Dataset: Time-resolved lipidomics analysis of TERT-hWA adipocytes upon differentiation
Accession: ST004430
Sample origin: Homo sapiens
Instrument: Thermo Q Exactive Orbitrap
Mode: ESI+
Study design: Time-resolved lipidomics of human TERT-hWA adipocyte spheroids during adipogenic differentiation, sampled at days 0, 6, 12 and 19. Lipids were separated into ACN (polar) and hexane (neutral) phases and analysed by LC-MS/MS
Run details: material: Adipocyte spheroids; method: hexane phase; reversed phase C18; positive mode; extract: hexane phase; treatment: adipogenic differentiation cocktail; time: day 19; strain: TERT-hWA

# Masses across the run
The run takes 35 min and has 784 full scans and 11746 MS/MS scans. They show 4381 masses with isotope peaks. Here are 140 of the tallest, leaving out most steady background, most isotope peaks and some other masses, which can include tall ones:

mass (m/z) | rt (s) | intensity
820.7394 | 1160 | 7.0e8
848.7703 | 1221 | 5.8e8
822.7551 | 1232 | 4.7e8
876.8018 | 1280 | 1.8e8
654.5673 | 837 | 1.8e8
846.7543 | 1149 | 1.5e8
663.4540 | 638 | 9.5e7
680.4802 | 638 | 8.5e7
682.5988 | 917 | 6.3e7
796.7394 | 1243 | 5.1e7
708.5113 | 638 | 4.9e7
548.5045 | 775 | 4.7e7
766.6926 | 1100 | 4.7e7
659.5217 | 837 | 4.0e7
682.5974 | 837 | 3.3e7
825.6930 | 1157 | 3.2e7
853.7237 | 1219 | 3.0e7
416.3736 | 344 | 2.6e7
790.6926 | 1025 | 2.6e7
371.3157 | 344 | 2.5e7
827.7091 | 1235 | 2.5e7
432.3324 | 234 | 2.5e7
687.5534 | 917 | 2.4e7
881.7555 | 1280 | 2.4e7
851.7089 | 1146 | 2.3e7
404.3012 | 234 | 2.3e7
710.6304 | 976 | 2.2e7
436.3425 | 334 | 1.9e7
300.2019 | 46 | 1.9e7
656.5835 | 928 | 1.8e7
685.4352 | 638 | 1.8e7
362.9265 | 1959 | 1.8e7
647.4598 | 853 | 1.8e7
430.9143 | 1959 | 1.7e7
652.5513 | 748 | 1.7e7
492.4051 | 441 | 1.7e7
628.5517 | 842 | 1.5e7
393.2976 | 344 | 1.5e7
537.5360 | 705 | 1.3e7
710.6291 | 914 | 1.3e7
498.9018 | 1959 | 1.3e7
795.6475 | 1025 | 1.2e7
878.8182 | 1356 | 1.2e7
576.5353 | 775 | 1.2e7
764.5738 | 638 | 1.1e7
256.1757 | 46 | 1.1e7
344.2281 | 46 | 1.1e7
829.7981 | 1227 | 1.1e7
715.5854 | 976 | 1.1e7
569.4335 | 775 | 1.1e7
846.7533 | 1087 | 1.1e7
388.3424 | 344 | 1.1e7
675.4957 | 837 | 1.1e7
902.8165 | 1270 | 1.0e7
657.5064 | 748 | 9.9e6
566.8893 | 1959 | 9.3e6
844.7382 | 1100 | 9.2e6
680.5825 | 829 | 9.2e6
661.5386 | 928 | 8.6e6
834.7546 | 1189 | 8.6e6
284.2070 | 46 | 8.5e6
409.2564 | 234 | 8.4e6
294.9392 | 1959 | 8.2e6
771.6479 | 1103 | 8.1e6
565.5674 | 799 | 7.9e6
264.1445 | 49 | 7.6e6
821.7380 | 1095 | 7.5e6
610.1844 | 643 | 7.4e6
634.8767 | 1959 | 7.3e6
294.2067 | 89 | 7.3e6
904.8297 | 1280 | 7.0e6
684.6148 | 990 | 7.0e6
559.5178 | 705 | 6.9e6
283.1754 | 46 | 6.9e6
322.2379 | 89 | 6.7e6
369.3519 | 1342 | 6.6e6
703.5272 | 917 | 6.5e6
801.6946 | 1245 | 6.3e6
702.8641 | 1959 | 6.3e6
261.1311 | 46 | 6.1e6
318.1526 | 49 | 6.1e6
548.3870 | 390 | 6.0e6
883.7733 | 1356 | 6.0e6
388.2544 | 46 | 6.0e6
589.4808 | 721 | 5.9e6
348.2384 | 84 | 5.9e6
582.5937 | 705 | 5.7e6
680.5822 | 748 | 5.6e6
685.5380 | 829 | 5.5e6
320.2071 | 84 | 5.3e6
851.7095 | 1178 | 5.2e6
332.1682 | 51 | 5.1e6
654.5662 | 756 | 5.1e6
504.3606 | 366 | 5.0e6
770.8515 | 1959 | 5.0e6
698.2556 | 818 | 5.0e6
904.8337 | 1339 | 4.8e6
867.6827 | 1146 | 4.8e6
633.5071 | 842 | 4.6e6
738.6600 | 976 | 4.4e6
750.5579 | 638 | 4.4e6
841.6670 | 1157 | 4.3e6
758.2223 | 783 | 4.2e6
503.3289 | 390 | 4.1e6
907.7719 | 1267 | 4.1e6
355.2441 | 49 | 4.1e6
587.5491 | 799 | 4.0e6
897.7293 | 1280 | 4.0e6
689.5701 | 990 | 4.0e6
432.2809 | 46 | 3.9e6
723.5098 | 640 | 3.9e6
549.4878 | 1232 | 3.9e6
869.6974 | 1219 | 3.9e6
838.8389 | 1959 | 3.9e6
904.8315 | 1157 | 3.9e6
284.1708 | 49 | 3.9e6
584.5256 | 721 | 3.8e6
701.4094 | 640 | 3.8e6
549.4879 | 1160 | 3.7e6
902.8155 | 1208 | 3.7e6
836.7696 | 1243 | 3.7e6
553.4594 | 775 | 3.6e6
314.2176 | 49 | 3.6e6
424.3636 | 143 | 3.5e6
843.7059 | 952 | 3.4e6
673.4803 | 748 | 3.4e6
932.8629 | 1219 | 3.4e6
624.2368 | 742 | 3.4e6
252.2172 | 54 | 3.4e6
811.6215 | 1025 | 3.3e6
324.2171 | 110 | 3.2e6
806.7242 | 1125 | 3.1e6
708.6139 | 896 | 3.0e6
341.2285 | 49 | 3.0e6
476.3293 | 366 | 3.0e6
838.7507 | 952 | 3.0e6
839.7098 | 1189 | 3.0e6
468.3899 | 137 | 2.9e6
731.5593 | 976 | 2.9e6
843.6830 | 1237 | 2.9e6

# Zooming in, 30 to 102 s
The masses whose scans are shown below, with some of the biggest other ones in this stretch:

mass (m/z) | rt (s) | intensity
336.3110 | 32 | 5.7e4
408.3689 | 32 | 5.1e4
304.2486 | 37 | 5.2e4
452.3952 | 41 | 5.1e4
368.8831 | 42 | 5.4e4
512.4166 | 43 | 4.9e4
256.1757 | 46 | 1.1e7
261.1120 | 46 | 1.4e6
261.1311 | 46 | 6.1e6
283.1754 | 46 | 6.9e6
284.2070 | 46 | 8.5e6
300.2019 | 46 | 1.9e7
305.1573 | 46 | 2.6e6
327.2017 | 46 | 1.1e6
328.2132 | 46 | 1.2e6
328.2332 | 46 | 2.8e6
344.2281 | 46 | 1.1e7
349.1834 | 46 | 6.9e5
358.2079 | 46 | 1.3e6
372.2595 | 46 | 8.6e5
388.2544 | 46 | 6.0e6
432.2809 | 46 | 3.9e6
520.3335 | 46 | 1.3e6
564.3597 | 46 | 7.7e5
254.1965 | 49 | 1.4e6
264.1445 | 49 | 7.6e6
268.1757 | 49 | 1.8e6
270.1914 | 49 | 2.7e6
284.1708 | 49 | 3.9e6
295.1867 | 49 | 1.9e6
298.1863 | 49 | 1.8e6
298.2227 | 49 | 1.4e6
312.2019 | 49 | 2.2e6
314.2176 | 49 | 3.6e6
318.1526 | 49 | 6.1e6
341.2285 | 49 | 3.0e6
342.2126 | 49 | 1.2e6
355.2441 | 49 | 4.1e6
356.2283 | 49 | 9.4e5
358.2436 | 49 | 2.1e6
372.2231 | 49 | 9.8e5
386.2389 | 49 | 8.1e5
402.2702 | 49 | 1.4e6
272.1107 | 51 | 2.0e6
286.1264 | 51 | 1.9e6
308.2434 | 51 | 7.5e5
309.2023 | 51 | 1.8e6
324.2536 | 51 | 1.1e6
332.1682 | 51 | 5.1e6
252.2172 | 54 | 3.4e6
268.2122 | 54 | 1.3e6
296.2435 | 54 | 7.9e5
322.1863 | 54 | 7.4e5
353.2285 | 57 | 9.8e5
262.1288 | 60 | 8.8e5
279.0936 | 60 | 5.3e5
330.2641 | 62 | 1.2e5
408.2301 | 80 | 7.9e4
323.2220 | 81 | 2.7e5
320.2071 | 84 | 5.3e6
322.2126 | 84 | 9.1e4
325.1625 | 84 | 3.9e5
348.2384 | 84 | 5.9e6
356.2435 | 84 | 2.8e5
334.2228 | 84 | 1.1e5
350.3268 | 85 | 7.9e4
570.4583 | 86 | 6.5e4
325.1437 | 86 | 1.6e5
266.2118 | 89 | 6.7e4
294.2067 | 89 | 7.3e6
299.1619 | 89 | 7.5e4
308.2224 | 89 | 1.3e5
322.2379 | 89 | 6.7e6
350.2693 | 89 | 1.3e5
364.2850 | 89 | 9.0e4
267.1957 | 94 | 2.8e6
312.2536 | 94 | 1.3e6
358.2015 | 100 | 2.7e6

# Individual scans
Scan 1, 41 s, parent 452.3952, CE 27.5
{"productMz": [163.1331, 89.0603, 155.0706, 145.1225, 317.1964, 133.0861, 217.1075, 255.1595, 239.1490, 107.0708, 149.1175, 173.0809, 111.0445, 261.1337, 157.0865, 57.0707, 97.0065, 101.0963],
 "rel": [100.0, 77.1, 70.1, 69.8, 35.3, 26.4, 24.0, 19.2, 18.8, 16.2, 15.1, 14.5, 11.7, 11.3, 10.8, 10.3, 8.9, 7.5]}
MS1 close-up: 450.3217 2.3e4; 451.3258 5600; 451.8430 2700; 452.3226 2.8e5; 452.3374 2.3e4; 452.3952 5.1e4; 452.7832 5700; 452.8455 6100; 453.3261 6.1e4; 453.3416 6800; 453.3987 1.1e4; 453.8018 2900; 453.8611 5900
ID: Ion C24H54NO6+, likely [M+NH4]+ of C24H50O6; structure open. Estimated probability 0.77. The spectrum may be mixed.
Possible structures for C24H50O6 [M+NH4]+ (probability):
CCCCCCCCCCCCCCOCCOCCOCCOCCOCCO: 19%
CCCCCCCCCCOCCOCCOCCOCCOCCOCCCC: 9%
other: 72%

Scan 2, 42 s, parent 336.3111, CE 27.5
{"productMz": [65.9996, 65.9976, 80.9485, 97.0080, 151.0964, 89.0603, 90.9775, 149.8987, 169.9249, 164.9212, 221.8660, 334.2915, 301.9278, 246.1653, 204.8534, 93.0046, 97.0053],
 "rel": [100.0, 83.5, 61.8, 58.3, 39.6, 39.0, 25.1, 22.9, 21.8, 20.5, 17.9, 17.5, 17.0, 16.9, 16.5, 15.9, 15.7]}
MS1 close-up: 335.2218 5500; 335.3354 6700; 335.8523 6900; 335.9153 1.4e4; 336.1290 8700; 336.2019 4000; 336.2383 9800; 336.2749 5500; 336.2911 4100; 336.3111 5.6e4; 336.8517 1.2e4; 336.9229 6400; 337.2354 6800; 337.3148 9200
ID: Composition C18H42NO4+; not identified further. This scan alone may not settle the call. Much of the strong signal is not assigned to this ion. The spectrum may be mixed.

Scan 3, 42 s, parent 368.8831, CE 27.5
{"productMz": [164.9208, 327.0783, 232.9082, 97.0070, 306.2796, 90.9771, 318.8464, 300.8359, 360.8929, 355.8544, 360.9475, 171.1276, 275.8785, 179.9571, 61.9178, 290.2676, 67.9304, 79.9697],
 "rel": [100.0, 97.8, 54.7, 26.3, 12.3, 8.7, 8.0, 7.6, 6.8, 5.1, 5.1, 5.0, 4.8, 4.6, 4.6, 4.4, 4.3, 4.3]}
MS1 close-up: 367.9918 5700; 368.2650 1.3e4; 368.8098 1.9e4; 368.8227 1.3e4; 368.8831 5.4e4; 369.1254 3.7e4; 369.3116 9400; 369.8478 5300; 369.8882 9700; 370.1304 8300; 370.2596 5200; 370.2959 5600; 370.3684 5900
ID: Likely inorganic or metal-containing ion. Estimated probability 0.80. The spectrum may be mixed.

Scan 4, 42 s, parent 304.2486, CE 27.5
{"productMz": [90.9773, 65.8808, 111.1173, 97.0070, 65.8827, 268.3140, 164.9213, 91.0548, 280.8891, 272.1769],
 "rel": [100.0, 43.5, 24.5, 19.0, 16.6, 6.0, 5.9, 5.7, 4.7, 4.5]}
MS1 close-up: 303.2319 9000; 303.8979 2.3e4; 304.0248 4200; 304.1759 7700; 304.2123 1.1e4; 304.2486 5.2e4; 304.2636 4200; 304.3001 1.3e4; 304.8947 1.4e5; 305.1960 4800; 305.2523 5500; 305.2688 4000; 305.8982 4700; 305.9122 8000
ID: Composition C16H34NO4+; not identified further. This scan alone may not settle the call. Much of the strong signal is not assigned to this ion. The spectrum may be mixed.

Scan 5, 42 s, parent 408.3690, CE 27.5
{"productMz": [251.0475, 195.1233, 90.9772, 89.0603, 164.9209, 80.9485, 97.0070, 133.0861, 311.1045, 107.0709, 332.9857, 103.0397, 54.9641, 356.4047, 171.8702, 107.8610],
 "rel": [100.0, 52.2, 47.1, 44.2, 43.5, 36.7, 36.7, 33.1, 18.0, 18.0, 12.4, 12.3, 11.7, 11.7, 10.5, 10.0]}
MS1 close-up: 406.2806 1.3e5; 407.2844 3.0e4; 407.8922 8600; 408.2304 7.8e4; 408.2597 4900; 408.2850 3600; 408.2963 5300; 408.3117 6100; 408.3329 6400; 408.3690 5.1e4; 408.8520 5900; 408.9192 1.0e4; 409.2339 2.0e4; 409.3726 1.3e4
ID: Ion formula probably C22H50NO5+. This spectrum alone may not be enough to confirm it. Much of the strong signal is not assigned to this ion. The spectrum may be mixed.

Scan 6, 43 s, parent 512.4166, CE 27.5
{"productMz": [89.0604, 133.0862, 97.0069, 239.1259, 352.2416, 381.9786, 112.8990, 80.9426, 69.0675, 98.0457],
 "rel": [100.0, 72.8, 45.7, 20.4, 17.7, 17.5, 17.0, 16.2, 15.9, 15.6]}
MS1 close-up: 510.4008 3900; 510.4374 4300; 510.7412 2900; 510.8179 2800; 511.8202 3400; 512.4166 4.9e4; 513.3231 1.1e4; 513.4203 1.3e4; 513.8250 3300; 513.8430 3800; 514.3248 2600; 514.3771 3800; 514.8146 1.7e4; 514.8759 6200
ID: Ion C26H58NO8+, likely [M+NH4]+ of C26H54O8; structure open. Estimated probability 0.74.
Possible structures for C26H54O8 [M+NH4]+ (probability):
Dodecylheptaglycol, CCCCCCCCCCCCOCCOCCOCCOCCOCCOCCOCCO: 46%
CCCCCCOCCOCCOCCOCCOCCOCCOCCOCCCCCC: 6%
CCCCCCCOCCOCCOCCOCCOCCOCCOCCOCCCCC: 5%
other: 43%

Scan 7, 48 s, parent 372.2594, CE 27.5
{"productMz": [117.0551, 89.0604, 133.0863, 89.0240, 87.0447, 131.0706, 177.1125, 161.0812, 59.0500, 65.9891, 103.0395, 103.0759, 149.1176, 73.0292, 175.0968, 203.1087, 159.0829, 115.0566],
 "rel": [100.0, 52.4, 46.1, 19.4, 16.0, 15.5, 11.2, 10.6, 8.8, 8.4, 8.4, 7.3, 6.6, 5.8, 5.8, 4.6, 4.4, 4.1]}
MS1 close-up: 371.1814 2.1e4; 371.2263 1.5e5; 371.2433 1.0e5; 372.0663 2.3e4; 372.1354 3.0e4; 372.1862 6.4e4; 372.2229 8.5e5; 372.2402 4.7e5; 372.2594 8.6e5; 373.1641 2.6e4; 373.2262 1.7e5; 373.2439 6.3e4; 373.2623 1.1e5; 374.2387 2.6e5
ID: Ion C16H38NO8+, likely [M+NH4]+ of C16H34O8; structure open. Estimated probability 0.88. The spectrum may be mixed.

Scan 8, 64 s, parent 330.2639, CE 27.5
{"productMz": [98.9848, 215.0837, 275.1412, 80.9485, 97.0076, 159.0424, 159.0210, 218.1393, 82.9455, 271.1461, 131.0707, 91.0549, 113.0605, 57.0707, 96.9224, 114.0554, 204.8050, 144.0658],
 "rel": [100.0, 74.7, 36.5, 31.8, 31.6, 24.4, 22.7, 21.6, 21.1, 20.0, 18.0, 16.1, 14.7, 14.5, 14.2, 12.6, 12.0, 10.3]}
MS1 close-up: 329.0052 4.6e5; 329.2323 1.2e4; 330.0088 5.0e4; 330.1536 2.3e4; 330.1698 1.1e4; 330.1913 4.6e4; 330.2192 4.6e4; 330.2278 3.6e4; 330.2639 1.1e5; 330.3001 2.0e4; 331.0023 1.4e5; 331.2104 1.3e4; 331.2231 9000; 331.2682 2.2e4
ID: Ion formula probably C18H36NO4+. This spectrum alone may not be enough to confirm it. Much of the strong signal is not assigned to this ion. The spectrum may be mixed.

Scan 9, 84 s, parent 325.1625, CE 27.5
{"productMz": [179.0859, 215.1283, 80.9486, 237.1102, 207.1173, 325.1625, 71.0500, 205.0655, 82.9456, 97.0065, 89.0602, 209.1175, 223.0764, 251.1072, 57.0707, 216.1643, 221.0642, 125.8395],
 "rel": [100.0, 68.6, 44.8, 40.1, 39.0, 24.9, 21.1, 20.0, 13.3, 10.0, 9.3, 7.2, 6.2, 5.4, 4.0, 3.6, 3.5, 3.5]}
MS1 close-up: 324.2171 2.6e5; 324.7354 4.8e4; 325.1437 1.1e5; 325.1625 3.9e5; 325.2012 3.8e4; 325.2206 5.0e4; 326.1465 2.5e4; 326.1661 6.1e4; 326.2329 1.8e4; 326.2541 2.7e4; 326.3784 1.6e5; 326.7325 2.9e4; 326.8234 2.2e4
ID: [M+Na]+ of C15H26O6, probably Tributyrin (C4:0), CCCC(=O)OCC(COC(=O)CCC)OC(=O)CCC. Much of the strong signal is not assigned to this ion.

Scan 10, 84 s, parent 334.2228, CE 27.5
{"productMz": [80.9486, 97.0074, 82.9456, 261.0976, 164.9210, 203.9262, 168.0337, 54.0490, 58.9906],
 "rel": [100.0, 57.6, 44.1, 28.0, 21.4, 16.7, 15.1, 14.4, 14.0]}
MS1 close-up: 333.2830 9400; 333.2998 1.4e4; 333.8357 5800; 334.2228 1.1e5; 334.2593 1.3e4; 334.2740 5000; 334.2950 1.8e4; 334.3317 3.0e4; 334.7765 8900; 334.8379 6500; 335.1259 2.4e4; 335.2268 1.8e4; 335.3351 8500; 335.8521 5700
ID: Composition C16H32NO6+; not identified further. Another ion of the same compound would help confirm this. Much of the strong signal is not assigned to this ion.

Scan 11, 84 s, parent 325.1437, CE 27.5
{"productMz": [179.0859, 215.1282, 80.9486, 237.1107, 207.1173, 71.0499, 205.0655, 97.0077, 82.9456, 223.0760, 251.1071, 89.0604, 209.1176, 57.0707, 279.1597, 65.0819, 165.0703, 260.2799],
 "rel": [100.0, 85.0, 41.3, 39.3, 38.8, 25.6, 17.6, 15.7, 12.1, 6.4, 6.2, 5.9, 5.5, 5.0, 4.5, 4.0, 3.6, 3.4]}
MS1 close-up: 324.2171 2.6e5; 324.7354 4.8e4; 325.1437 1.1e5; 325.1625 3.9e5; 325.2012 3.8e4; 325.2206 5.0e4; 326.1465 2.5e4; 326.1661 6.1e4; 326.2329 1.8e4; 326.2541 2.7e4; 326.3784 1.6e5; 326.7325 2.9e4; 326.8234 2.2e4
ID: Ion C20H21O4+, likely [M+H]+ of C20H20O4; structure open. The spectrum may be mixed.

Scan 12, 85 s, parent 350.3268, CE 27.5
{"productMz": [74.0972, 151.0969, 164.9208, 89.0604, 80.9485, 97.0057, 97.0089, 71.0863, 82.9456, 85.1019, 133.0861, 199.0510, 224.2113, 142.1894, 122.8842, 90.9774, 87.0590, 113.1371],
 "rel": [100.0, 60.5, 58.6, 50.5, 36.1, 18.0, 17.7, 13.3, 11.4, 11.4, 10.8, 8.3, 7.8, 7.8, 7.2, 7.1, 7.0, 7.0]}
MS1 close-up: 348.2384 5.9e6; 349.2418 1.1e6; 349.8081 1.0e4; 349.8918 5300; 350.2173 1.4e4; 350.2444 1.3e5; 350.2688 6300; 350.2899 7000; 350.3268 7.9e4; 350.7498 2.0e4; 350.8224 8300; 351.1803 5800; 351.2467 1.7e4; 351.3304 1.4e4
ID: Ion formula probably C19H44NO4+. Estimated probability 0.79. The spectrum may be mixed.

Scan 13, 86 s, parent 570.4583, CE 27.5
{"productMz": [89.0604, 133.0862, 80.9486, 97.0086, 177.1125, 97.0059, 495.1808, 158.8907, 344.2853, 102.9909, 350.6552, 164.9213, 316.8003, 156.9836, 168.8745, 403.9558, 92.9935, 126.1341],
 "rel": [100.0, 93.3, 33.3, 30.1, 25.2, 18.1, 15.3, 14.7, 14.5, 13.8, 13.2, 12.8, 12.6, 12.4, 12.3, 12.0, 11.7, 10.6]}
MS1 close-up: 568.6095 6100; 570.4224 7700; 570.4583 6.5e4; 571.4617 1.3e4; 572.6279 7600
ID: Ion formula probably C29H64NO9+. Estimated probability 0.51.

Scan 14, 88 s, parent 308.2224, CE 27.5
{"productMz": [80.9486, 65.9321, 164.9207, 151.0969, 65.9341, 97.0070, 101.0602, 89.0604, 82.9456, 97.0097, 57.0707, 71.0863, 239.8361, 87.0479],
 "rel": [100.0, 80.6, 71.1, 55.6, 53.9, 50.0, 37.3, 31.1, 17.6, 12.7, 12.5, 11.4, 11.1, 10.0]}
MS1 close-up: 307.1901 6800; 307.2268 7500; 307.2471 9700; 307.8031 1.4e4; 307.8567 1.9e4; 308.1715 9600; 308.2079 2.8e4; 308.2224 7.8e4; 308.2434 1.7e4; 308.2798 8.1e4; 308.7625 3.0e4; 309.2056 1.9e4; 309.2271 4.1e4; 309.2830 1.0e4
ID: By mass alone: 101.0602 C5H9O2+, 89.0604 C4H9O2+, 71.0863 C5H11+, 57.0707 C4H9+. The spectrum may be mixed.

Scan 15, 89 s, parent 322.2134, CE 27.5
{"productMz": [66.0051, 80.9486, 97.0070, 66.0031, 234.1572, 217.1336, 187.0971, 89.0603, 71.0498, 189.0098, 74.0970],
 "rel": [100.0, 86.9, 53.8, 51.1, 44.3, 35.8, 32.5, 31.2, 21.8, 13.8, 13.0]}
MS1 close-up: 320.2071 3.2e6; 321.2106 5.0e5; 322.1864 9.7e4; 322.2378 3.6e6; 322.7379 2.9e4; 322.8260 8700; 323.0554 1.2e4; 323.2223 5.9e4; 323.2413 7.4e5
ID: Ion formula probably C15H30NO6+. What was isolated is the M+2 isotope of that ion. The spectrum may be mixed.

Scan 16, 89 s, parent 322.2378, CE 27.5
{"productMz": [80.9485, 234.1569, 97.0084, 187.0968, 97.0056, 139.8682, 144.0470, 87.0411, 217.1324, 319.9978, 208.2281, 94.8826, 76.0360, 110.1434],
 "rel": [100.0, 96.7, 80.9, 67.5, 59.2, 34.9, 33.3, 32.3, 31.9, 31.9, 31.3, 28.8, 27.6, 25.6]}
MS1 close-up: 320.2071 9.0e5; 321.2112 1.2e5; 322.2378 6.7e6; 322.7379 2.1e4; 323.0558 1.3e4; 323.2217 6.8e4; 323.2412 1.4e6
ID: Ion formula probably C19H32NO3+. This scan alone may not settle the call. Much of the strong signal is not assigned to this ion.

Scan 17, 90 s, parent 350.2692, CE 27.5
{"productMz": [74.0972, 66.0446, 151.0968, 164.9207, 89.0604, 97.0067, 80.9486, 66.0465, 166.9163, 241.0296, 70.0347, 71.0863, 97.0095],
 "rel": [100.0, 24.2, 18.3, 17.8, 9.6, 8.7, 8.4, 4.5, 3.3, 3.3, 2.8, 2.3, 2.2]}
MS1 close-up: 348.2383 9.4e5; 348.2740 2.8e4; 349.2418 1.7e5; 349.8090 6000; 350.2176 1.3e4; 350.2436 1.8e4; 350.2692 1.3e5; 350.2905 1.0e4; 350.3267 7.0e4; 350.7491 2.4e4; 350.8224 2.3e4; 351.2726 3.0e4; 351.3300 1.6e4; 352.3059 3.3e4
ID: Ion formula probably C21H36NO3+. Estimated probability 0.72. The spectrum may be mixed.

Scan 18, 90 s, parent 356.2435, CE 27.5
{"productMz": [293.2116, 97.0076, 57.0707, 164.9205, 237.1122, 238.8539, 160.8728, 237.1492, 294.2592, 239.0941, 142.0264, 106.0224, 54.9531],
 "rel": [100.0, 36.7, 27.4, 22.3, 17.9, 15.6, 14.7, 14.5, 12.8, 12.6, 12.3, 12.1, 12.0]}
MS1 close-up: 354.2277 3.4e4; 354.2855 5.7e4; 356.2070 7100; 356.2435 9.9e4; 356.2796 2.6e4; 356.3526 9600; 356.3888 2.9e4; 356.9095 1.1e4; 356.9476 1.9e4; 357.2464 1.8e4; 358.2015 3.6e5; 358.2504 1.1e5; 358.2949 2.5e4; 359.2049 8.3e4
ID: Ion formula probably C19H34NO5+.

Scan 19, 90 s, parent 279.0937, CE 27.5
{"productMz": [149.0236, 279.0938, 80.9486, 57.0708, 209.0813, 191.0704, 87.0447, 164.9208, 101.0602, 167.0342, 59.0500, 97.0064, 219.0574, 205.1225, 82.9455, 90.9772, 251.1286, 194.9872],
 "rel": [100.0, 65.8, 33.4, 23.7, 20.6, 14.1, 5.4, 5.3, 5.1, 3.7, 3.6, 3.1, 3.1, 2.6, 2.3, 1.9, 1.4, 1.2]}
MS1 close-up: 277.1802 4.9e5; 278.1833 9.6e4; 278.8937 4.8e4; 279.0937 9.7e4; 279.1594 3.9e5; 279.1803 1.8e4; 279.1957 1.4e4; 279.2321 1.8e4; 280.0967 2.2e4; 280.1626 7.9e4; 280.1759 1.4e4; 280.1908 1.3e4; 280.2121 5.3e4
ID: Ion formula probably C18H16OP+. Much of the strong signal is not assigned to this ion. The spectrum may be mixed.

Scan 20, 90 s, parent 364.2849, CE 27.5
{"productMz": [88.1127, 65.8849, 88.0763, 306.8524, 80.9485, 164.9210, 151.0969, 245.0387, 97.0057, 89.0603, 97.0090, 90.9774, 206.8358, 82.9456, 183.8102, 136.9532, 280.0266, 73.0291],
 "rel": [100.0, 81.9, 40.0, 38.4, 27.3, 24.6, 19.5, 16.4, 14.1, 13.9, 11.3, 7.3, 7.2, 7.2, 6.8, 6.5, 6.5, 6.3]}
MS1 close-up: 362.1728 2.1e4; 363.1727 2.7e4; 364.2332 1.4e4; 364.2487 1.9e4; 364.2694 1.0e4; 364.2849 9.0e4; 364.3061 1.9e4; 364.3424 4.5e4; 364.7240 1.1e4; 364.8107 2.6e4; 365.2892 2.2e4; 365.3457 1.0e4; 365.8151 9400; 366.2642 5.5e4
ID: Composition C22H38NO3+; not identified further. Much of the strong signal is not assigned to this ion. The spectrum may be mixed.

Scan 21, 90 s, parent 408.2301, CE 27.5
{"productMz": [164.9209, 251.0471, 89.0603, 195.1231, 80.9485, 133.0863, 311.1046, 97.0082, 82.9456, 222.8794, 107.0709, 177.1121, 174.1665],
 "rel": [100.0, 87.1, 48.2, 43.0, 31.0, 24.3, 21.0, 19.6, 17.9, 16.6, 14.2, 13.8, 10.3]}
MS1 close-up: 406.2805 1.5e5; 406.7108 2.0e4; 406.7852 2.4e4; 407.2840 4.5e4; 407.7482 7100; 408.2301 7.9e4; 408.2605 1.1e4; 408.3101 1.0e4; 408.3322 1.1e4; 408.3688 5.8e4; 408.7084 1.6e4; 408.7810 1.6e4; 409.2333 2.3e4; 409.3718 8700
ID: By mass alone: 133.0863 C6H13O3+, 107.0709 C4H11O3+, 89.0603 C4H9O2+. The spectrum may be mixed.

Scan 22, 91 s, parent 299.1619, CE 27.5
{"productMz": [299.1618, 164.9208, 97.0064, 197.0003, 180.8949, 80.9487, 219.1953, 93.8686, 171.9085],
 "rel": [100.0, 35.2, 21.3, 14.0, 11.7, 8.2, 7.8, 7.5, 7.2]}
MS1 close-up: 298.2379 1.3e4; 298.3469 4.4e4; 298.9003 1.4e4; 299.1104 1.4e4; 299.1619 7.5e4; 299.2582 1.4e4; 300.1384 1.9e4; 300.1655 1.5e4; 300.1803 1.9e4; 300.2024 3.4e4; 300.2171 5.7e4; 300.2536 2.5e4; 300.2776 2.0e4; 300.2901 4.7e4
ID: Ion formula probably C17H24NaO3+. Another ion of the same compound would help confirm this.

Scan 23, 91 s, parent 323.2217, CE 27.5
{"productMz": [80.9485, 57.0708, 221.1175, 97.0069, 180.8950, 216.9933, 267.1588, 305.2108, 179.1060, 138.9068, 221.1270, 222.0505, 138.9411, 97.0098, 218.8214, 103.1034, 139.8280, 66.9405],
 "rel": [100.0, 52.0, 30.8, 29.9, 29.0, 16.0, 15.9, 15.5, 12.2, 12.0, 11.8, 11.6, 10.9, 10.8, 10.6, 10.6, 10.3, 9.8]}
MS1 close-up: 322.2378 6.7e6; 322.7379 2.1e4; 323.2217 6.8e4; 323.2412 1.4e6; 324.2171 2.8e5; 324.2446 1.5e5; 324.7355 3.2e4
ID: Ion formula probably C19H31O4+. This scan alone may not settle the call. Much of the strong signal is not assigned to this ion. The spectrum may be mixed.

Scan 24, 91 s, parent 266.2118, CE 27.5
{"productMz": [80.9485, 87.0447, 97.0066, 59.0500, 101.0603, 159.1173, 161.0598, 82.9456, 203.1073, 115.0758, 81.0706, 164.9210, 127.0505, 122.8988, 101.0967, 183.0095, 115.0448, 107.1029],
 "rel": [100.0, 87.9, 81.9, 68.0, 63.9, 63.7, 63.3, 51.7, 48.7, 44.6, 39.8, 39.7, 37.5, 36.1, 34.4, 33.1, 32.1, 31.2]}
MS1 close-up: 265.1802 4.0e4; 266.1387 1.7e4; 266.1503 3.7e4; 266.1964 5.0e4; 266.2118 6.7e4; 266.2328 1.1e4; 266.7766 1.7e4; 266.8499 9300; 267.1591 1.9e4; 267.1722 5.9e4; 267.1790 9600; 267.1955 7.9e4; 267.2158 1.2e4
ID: Ion formula probably C16H28NO2+. Much of the strong signal is not assigned to this ion. The spectrum may be mixed.

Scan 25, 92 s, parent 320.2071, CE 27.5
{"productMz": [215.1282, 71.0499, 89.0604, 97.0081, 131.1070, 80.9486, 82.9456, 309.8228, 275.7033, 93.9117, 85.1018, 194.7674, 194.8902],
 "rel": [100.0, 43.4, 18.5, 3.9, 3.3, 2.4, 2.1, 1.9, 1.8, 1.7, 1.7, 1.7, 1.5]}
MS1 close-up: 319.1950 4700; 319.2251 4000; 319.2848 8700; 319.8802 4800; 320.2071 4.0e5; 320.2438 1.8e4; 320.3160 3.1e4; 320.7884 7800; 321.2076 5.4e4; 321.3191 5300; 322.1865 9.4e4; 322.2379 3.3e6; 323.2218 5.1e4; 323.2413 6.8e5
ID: Elutes with scan 9, and together they fit one molecule, C15H26O6, as [M+Na]+ there and [M+NH4]+ here. [M+NH4]+ of C15H26O6, probably Tributyrin (C4:0), CCCC(=O)OCC(COC(=O)CCC)OC(=O)CCC. Estimated probability 0.80.
Possible structures for C15H26O6 [M+NH4]+ (probability):
Tributyrin (C4:0), CCCC(=O)OCC(COC(=O)CCC)OC(=O)CCC: 80%
2,3-bis(2-methylpropanoyloxy)propyl 2-methylpropanoate, CC(C)C(=O)OCC(COC(=O)C(C)C)OC(=O)C(C)C: 4%
other: 16%

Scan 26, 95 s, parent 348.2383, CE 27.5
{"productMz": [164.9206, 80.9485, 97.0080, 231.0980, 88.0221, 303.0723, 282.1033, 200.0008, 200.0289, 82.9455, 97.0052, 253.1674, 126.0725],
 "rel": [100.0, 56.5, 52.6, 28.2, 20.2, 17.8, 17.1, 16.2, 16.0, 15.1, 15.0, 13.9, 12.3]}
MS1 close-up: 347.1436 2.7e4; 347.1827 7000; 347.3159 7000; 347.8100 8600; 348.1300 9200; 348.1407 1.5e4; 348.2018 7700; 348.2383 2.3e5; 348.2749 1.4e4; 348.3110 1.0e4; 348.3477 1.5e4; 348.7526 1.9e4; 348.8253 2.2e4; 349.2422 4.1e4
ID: Ion formula probably C17H34NO6+. This spectrum alone may not be enough to confirm it. Much of the strong signal is not assigned to this ion.

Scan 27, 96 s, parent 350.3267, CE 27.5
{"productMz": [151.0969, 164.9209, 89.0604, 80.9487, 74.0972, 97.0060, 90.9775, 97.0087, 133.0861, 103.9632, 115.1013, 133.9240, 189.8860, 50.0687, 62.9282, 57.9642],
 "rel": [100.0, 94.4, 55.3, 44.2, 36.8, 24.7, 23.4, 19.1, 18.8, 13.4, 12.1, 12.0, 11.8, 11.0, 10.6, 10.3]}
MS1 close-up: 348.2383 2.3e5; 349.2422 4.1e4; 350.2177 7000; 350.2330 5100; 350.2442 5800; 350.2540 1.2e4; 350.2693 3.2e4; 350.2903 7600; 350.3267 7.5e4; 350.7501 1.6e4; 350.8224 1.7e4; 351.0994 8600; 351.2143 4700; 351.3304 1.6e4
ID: Ion formula probably C19H44NO4+. Much of the strong signal is not assigned to this ion. The spectrum may be mixed.

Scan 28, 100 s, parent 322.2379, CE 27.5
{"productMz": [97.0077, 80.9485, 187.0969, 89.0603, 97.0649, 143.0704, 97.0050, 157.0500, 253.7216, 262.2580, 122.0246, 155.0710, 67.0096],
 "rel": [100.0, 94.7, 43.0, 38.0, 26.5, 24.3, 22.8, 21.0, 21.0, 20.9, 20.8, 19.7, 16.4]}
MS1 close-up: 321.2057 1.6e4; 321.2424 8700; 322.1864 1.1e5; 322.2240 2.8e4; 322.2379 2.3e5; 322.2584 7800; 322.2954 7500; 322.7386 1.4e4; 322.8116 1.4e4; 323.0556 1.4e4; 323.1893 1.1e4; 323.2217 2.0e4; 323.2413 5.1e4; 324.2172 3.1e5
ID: Ion formula probably C19H32NO3+. This scan alone may not settle the call. Much of the strong signal is not assigned to this ion.

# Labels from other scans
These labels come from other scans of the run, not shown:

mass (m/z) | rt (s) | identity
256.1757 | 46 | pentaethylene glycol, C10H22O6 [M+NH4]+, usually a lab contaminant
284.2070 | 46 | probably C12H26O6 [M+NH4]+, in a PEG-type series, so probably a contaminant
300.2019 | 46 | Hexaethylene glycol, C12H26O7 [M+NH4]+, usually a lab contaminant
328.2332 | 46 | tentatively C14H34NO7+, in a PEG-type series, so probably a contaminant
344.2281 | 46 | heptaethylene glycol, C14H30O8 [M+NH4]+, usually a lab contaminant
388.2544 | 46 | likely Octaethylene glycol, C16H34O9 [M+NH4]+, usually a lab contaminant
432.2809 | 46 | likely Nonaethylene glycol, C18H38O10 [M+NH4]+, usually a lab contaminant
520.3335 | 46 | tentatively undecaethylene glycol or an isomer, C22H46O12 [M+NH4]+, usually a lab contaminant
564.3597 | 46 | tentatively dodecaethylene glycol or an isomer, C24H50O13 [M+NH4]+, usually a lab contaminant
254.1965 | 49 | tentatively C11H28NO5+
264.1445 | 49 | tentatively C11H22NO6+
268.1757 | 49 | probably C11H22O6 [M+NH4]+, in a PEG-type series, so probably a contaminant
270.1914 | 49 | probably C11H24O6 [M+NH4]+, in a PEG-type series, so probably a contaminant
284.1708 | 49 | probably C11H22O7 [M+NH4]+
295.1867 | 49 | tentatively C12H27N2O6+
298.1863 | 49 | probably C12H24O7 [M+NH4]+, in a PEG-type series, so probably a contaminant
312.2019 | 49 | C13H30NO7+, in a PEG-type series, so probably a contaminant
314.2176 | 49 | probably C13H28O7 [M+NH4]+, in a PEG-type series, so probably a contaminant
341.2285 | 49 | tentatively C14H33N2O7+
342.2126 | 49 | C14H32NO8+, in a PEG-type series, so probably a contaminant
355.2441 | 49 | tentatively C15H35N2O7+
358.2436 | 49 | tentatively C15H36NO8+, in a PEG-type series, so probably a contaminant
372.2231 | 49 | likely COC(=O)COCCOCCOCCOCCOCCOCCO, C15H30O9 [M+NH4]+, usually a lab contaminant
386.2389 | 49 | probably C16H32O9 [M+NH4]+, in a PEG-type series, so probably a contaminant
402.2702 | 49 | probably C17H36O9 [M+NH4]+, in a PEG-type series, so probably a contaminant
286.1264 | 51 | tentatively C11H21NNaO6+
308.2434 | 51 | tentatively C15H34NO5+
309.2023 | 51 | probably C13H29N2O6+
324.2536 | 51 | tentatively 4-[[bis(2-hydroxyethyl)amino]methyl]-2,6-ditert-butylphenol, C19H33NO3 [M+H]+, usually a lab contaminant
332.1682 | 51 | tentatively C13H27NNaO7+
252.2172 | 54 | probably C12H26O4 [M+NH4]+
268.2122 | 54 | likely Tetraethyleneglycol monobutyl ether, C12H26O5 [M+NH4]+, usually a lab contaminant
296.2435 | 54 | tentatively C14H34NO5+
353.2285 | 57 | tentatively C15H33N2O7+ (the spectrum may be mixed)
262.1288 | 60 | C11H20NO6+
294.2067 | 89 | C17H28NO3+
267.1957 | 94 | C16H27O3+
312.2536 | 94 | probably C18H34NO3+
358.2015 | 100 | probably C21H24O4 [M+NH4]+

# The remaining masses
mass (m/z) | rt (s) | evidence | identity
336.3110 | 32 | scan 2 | probably C18H42NO4+ (the spectrum may be mixed)
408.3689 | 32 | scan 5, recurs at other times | tentatively C22H50NO5+ (the spectrum may be mixed) (perhaps background, or a peak's tail)
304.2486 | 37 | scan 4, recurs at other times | probably C16H34NO4+ (the spectrum may be mixed) (perhaps background, or a peak's tail)
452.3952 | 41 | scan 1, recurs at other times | probably C24H50O6 [M+NH4]+ (the spectrum may be mixed) (perhaps background, or a peak's tail)
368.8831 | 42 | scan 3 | probably an inorganic or metal-containing ion
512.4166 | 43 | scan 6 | probably C26H54O8 [M+NH4]+
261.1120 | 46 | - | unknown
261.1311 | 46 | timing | probably [M+Na]+ of the molecule that gives 256.1757 (pentaethylene glycol), usually a lab contaminant
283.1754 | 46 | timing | probably [M+H]+ of the molecule that gives 300.2019 (Hexaethylene glycol), usually a lab contaminant
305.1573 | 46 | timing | probably [M+Na]+ of the molecule that gives 300.2019 (Hexaethylene glycol), usually a lab contaminant
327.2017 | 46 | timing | probably [M+H]+ of the molecule that gives 344.2281 (heptaethylene glycol), usually a lab contaminant
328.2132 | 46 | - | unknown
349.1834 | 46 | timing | probably [M+Na]+ of the molecule that gives 344.2281 (heptaethylene glycol), usually a lab contaminant
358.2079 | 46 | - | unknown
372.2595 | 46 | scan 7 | probably C16H34O8 [M+NH4]+ (the spectrum may be mixed), in a PEG-type series, so probably a contaminant
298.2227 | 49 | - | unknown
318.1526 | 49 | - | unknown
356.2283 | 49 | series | probably a PEG-type polymer or detergent, in a series with steps of C2H4O
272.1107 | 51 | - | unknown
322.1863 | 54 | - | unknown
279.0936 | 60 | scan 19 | tentatively C18H16OP+ (the spectrum may be mixed)
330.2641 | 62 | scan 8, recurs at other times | tentatively C18H36NO4+ (the spectrum may be mixed) (perhaps background, or a peak's tail)
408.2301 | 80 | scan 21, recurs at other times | unknown (perhaps background, or a peak's tail)
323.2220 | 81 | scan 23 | tentatively C19H31O4+ (the spectrum may be mixed)
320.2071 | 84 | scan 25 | likely Tributyrin (C4:0), C15H26O6 [M+NH4]+
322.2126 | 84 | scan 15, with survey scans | probably an isotope peak of 320.2071
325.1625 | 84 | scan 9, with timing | probably [M+Na]+ of the molecule that gives 320.2071 (likely Tributyrin (C4:0))
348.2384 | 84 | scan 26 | tentatively C17H34NO6+ (the spectrum may be mixed)
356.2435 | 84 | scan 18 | tentatively C19H34NO5+
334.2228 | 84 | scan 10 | probably C16H32NO6+ (the spectrum may be mixed)
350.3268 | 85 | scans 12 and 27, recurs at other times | tentatively C19H44NO4+ (the spectrum may be mixed) (perhaps background, or a peak's tail)
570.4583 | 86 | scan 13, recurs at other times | tentatively C29H64NO9+ (perhaps background, or a peak's tail)
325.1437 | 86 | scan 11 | probably C20H20O4 [M+H]+ (the spectrum may be mixed)
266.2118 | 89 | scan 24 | tentatively C16H28NO2+ (the spectrum may be mixed)
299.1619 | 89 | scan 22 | tentatively C17H24NaO3+
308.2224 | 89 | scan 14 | unknown
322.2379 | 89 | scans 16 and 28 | tentatively C19H32NO3+ (the spectrum may be mixed)
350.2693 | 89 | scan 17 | tentatively C21H36NO3+ (the spectrum may be mixed)
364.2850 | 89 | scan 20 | probably C22H38NO3+ (the spectrum may be mixed)

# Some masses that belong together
- At 46 s, 3 masses probably come from one molecule, Hexaethylene glycol (C12H26O7), usually a lab contaminant: 300.2019 [M+NH4]+, 283.1754 [M+H]+ and 305.1573 [M+Na]+.
- At 46 s, 2 masses probably come from one molecule, pentaethylene glycol (C10H22O6), usually a lab contaminant: 256.1757 [M+NH4]+ and 261.1311 [M+Na]+.
- At 46 s, 3 masses probably come from one molecule, heptaethylene glycol (C14H30O8), usually a lab contaminant: 344.2281 [M+NH4]+, 327.2017 [M+H]+ and 349.1834 [M+Na]+.
- At 84 s, 2 masses probably come from one molecule, likely Tributyrin (C4:0) (C15H26O6): 320.2071 [M+NH4]+ and 325.1625 [M+Na]+.